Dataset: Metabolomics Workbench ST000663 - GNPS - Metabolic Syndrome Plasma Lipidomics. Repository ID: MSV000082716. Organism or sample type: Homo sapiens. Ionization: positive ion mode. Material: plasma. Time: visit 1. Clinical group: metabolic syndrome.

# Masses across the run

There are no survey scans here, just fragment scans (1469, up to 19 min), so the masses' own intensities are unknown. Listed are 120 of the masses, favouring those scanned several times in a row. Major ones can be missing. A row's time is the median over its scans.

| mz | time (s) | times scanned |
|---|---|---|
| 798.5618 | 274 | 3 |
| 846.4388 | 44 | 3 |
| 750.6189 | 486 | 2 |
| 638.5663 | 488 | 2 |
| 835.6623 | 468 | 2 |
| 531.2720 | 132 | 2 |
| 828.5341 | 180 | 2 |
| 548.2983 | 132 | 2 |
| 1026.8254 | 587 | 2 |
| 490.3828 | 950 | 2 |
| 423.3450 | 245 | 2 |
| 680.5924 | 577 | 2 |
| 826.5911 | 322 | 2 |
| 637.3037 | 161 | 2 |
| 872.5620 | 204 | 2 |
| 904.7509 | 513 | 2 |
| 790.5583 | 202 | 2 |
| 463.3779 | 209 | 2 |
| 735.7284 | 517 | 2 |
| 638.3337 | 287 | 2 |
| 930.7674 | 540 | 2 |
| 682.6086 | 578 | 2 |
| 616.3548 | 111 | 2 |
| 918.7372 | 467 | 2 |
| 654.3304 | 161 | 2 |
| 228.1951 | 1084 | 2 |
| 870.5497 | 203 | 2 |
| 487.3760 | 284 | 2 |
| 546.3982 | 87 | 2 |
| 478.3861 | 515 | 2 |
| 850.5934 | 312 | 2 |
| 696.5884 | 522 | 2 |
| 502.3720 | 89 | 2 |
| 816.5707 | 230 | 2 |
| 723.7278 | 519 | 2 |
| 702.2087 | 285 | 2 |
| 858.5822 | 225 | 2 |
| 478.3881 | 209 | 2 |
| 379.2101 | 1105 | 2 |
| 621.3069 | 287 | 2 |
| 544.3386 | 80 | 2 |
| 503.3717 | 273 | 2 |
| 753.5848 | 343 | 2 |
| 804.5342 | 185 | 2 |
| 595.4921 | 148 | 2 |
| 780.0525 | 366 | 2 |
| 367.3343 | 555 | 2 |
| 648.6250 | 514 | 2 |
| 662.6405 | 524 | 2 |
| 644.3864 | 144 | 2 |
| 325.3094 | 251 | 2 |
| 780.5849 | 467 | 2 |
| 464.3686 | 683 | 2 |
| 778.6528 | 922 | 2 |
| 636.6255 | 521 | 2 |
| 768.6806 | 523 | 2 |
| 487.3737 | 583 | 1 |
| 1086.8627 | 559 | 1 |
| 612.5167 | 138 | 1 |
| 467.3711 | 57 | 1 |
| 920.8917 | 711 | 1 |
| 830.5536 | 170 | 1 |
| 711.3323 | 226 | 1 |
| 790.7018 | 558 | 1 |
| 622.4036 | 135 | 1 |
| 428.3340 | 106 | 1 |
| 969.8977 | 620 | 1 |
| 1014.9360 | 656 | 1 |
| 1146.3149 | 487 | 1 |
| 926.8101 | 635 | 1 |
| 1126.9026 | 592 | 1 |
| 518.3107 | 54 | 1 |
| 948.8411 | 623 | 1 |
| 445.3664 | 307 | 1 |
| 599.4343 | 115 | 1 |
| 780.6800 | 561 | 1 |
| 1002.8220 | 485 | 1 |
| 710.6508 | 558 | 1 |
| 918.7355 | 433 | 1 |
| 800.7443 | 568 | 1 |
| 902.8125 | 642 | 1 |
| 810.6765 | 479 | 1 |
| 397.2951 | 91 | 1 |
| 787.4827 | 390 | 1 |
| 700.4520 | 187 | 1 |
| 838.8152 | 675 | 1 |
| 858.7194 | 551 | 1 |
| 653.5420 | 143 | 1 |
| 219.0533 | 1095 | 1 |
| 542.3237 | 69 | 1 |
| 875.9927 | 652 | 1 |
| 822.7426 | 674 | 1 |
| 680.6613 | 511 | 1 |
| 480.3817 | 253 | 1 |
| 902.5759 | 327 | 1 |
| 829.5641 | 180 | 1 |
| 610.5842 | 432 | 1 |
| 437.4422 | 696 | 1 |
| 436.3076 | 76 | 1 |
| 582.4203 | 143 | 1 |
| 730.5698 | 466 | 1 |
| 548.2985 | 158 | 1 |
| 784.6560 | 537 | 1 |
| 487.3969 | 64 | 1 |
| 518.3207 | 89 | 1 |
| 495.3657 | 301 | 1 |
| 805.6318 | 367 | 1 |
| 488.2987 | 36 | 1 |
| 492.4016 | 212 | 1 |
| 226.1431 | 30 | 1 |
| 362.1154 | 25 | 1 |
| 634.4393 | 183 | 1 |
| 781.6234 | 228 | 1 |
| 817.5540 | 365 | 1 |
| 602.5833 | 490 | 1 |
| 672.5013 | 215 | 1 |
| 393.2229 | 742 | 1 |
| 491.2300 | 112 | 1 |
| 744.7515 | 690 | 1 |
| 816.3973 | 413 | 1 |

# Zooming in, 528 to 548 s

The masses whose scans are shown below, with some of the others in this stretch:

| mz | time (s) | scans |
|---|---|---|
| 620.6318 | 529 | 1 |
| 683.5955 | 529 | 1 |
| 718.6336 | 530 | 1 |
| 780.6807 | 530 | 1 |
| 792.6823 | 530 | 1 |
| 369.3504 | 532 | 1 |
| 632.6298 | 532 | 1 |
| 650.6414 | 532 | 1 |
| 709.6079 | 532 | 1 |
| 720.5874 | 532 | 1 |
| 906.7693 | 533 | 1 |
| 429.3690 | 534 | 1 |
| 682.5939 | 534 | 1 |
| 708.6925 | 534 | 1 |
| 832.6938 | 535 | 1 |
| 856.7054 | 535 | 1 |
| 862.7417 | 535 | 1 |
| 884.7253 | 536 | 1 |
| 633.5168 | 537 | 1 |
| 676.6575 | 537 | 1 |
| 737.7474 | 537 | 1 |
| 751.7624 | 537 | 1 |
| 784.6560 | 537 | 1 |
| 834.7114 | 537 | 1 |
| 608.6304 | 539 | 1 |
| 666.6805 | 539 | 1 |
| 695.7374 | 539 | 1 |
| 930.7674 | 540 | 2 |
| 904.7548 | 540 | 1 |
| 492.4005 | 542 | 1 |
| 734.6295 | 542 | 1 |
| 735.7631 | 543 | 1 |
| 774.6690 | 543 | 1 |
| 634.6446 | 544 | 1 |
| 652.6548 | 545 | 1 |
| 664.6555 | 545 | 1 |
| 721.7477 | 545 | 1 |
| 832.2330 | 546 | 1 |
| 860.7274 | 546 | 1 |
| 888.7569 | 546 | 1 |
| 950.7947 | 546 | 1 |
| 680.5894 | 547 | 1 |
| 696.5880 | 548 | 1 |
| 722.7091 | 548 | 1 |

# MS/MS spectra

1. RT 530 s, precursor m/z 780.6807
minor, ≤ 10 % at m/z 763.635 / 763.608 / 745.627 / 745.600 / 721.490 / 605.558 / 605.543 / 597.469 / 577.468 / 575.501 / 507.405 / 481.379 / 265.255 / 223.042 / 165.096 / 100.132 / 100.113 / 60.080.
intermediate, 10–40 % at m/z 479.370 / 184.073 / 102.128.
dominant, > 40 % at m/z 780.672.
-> Low-mass fragments fit 102.128 C6H16N+, 60.080 C3H10N+. No formula scored well. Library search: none.

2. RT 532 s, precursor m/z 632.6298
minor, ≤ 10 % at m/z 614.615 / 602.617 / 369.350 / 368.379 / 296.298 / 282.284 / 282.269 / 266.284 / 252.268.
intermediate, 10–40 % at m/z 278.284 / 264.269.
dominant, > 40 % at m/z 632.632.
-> Ion formula C42H82NO2+; adduct and structure open. Likely class: Sphingolipids.
Annotated peaks:
252.268 = C17H34N+
264.269 = C18H34N+
266.284 = C18H36N+
278.284 = C19H36N+
632.632 = C42H82NO2+ (precursor)

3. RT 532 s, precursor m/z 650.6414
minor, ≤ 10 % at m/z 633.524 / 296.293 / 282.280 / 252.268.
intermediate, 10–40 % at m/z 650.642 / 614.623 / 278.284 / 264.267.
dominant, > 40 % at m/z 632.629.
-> Cer 42:1;O2, C42H83NO3, [M+H]+; ceramide by its class-specific fragments. Sum composition; the individual chains are not resolved.
Annotated peaks:
264.267 = C18H34N+
278.284 = C19H36N+
282.280 = C18H36NO+
614.623 = C42H80NO+ (2 H2O lost)
632.629 = C42H82NO2+ (H2O lost)
650.642 = C42H84NO3+ (precursor)

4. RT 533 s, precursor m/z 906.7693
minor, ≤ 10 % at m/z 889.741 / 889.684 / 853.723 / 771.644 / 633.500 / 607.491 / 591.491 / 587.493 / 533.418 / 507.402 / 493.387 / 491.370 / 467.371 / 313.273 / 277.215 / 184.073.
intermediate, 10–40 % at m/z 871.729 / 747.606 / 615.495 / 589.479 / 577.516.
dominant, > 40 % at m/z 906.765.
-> The ion is best explained as C55H104NO8+.
Annotated peaks:
277.215 = C18H29O2+
313.273 = C19H37O3+
467.371 = C28H51O5+
493.387 = C30H53O5+
507.402 = C31H55O5+
533.418 = C33H57O5+
577.516 = C37H69O4+
589.479 = C37H65O5+
607.491 = C37H67O6+
633.500 = C38H67NO6+•
853.723 = C55H97O6+ (2 H2O + NH3 lost)
889.741 = C55H101O8+ (NH3 lost)
906.765 = C55H104NO8+ (precursor)

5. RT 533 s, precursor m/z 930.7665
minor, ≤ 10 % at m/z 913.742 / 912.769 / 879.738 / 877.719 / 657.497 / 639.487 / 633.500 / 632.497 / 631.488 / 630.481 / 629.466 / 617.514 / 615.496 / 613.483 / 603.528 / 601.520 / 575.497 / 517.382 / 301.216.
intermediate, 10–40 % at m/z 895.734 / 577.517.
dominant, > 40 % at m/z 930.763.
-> Neutral losses: NH3 to 913.742, H2O + NH3 to 895.734. No formula scored well. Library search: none.

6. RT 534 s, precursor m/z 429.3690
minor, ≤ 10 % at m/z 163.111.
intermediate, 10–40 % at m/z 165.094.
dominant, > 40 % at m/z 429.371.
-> Ion formula C29H49O2+; adduct and structure open. A better scan would help confirm this.

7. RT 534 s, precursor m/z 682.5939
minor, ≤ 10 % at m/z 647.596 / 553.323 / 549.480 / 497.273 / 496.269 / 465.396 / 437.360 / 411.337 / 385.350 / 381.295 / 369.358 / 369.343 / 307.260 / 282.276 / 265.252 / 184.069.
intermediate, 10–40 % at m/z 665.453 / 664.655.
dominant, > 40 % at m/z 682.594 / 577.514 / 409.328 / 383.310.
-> Likely formula C41H76O6 ([M+NH4]+, ion C41H80NO6+). Likely class: Glycerolipids. A better scan would help confirm this.
Annotated peaks:
265.252 = C18H33O+
282.276 = C18H36NO+
307.260 = C20H35O2+
409.328 = C25H45O4+
437.360 = C27H49O4+
465.396 = C29H53O4+
577.514 = C37H69O4+
682.594 = C41H80NO6+ (precursor)

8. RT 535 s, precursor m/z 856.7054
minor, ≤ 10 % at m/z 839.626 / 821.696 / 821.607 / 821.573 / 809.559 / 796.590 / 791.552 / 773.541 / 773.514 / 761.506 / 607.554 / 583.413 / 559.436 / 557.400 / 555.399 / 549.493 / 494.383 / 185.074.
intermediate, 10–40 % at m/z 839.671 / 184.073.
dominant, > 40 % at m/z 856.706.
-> Level 3: PC O-42:2 | C50H98NO7P | [M+H]+. Sum composition; the individual chains are not resolved.
Annotated peaks:
184.073 = C5H15NO4P+
557.400 = C31H58O6P+
856.706 = C50H99NO7P+ (precursor)

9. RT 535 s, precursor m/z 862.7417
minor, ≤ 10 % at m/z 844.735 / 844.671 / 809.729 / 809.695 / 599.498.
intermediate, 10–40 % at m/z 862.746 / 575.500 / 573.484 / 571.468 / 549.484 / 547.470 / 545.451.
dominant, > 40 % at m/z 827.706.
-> Likely formula C53H96O7 ([M+NH4]+, ion C53H100NO7+).
Annotated peaks:
547.470 = C35H63O4+
549.484 = C35H65O4+
573.484 = C37H65O4+
575.500 = C37H67O4+
809.695 = C53H93O5+ (2 H2O + NH3 lost)
827.706 = C53H95O6+ (H2O + NH3 lost)
844.735 = C53H98NO6+ (H2O lost)
862.746 = C53H100NO7+ (precursor)

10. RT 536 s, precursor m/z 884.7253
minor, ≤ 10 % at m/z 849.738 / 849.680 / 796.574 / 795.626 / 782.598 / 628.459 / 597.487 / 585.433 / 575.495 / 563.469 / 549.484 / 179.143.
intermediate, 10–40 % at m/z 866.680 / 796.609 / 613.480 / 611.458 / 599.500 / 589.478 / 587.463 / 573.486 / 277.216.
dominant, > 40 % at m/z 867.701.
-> Likely formula C55H94O7 ([M+NH4]+, ion C55H98NO7+).
Annotated peaks:
277.216 = C18H29O2+
549.484 = C35H65O4+
573.486 = C37H65O4+
587.463 = C37H63O5+
589.478 = C37H65O5+
597.487 = C39H65O4+
599.500 = C39H67O4+
611.458 = C38H61NO5+•
613.480 = C39H65O5+
628.459 = C38H62NO6+
867.701 = C55H95O7+ (NH3 lost)

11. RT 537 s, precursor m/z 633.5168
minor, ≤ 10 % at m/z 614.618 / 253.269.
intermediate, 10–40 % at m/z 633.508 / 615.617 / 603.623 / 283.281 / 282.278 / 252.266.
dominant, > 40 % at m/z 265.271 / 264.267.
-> Ion formula probably C38H69N2O5+.
Annotated peaks:
264.267 = C18H34N+
282.278 = C18H36NO+

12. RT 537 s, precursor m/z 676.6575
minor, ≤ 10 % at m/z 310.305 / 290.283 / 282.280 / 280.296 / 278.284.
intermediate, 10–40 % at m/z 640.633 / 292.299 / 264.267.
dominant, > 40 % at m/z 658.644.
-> A weak lead: Cer 44:2;O2, C44H85NO3, [M+H]+.
Annotated peaks:
264.267 = C18H34N+
282.280 = C18H36NO+
290.283 = C20H36N+
292.299 = C20H38N+
640.633 = C44H82NO+ (2 H2O lost)
658.644 = C44H84NO2+ (H2O lost)

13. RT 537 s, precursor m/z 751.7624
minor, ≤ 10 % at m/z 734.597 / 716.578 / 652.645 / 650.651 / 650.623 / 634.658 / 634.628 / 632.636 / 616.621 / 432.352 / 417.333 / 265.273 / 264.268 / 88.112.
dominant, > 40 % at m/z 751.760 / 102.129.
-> Low-mass fragments fit 102.129 C6H16N+, 88.112 C5H14N+. Tentative formulas, best first: C48H99N2O3+, score 0.21. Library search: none.

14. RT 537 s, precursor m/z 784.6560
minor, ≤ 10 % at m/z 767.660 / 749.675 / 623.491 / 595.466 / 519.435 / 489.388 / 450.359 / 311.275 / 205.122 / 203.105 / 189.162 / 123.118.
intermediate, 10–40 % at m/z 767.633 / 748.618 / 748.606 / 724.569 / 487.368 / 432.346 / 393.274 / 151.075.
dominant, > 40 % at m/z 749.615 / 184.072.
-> Neutral losses: NH3 to 767.633. Low-mass fragments fit 123.118 C9H15+. No formula scored well. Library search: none.

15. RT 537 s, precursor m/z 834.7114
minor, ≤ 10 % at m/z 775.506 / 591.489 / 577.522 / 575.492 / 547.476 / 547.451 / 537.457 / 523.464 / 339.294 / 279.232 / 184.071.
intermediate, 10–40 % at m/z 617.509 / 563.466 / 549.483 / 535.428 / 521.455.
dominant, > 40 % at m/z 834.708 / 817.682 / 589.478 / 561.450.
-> No formula scored well. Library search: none. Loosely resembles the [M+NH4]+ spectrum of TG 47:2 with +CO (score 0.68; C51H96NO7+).

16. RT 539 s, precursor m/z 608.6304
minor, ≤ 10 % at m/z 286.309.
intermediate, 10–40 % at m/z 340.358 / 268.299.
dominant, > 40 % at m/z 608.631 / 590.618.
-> Likely formula C40H81NO2 ([M+H]+, ion C40H82NO2+).
Annotated peaks:
268.299 = C18H38N+
286.309 = C18H40NO+
340.358 = C22H46NO+
608.631 = C40H82NO2+ (precursor)

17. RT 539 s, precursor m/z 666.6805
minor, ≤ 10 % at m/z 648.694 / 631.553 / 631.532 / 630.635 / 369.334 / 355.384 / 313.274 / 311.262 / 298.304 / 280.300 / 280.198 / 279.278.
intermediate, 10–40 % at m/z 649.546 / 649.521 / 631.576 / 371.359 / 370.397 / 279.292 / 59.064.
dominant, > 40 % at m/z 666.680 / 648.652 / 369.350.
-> Likely inorganic or metal-containing ion. A better scan would help confirm this.

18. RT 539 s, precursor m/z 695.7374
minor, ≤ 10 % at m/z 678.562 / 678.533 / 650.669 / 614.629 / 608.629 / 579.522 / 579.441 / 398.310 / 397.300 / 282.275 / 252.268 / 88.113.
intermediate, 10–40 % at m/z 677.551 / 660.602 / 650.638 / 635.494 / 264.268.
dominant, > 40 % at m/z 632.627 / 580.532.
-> Likely inorganic or metal-containing ion.

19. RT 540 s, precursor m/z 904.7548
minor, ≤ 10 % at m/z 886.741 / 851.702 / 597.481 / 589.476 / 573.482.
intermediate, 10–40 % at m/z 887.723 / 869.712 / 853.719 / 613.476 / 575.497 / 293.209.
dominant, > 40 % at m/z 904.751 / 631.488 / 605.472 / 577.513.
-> Ion formula C55H102NO8+; adduct and structure open.

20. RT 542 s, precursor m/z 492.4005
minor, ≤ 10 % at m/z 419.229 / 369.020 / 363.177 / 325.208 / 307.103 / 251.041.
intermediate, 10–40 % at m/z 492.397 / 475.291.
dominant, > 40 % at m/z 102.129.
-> Ion formula probably C30H54NO4+. A better scan would help confirm this.

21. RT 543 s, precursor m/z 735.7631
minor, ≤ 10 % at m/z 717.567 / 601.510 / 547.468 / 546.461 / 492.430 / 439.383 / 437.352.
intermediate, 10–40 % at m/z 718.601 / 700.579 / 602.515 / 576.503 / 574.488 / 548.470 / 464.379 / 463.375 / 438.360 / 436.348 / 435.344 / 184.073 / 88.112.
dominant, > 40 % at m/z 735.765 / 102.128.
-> Low-mass fragments fit 102.128 C6H16N+, 88.112 C5H14N+. No formula scored well. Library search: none.

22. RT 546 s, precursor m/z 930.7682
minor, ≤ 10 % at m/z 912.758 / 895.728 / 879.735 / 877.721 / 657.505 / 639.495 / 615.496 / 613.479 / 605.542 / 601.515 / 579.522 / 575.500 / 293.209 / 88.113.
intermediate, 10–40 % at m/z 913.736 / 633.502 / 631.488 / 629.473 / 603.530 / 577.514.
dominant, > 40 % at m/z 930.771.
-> Ion formula probably C57H104NO8+.
Annotated peaks:
293.209 = C18H29O3+
575.500 = C37H67O4+
577.514 = C37H69O4+
601.515 = C39H69O4+
603.530 = C39H71O4+
613.479 = C39H65O5+
629.473 = C39H65O6+
631.488 = C39H67O6+
657.505 = C41H69O6+
877.721 = C57H97O6+ (2 H2O + NH3 lost)
879.735 = C56H97NO6+•
912.758 = C57H102NO7+ (H2O lost)
930.771 = C57H104NO8+ (precursor)

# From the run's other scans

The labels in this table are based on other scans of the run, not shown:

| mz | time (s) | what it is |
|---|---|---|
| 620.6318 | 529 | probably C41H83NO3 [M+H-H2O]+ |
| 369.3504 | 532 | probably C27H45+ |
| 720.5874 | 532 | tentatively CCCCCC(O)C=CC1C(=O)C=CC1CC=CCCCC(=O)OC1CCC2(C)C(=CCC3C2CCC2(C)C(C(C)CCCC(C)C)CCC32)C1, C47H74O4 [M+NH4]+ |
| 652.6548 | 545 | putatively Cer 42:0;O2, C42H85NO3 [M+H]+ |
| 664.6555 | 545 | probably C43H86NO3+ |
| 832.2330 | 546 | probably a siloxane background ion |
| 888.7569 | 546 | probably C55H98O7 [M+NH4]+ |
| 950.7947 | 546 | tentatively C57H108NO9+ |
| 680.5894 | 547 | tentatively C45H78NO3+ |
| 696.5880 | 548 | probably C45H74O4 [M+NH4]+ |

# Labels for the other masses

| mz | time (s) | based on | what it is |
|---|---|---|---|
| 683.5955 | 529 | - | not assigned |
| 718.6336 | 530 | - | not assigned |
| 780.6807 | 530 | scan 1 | not assigned |
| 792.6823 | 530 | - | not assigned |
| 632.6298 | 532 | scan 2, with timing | probably [M+H-H2O]+ of the molecule that gives 650.6414 (Cer 42:1;O2) |
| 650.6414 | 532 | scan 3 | Cer 42:1;O2, C42H83NO3 [M+H]+ |
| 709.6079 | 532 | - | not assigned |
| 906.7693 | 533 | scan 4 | C55H104NO8+ |
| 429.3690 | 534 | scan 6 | probably C29H49O2+ |
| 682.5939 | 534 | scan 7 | probably C41H76O6 [M+NH4]+ |
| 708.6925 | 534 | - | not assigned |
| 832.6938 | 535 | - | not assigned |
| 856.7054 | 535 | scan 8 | PC O-42:2, C50H98NO7P [M+H]+ |
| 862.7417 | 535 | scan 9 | probably C53H96O7 [M+NH4]+ |
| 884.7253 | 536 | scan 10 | probably C55H94O7 [M+NH4]+ |
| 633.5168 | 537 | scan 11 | tentatively C38H69N2O5+ |
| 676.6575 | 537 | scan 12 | tentatively Cer 44:2;O2, C44H85NO3 [M+H]+ |
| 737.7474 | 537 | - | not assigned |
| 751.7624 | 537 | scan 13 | not assigned |
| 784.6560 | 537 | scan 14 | not assigned |
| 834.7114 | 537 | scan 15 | not assigned |
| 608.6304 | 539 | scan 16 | probably C40H81NO2 [M+H]+ |
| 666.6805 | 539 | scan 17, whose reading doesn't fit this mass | not assigned |
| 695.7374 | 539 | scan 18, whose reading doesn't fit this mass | not assigned |
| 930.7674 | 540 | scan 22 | tentatively C57H104NO8+ |
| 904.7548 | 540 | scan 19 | probably C55H102NO8+ |
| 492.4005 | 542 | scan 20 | tentatively C30H54NO4+ |
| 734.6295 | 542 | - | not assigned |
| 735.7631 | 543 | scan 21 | not assigned |
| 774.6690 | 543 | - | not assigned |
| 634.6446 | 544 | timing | probably [M+H-H2O]+ of the molecule that gives 652.6548 (putatively Cer 42:0;O2) |
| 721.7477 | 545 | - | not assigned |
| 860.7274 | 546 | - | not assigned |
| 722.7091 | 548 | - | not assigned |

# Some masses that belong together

- At 532 s, 2 masses probably come from one molecule, Cer 42:1;O2 (C42H83NO3): 650.6414 [M+H]+ and 632.6298 [M+H-H2O]+.
- At 545 s, 2 masses probably come from one molecule, putatively Cer 42:0;O2 (C42H85NO3): 652.6548 [M+H]+ and 634.6446 [M+H-H2O]+.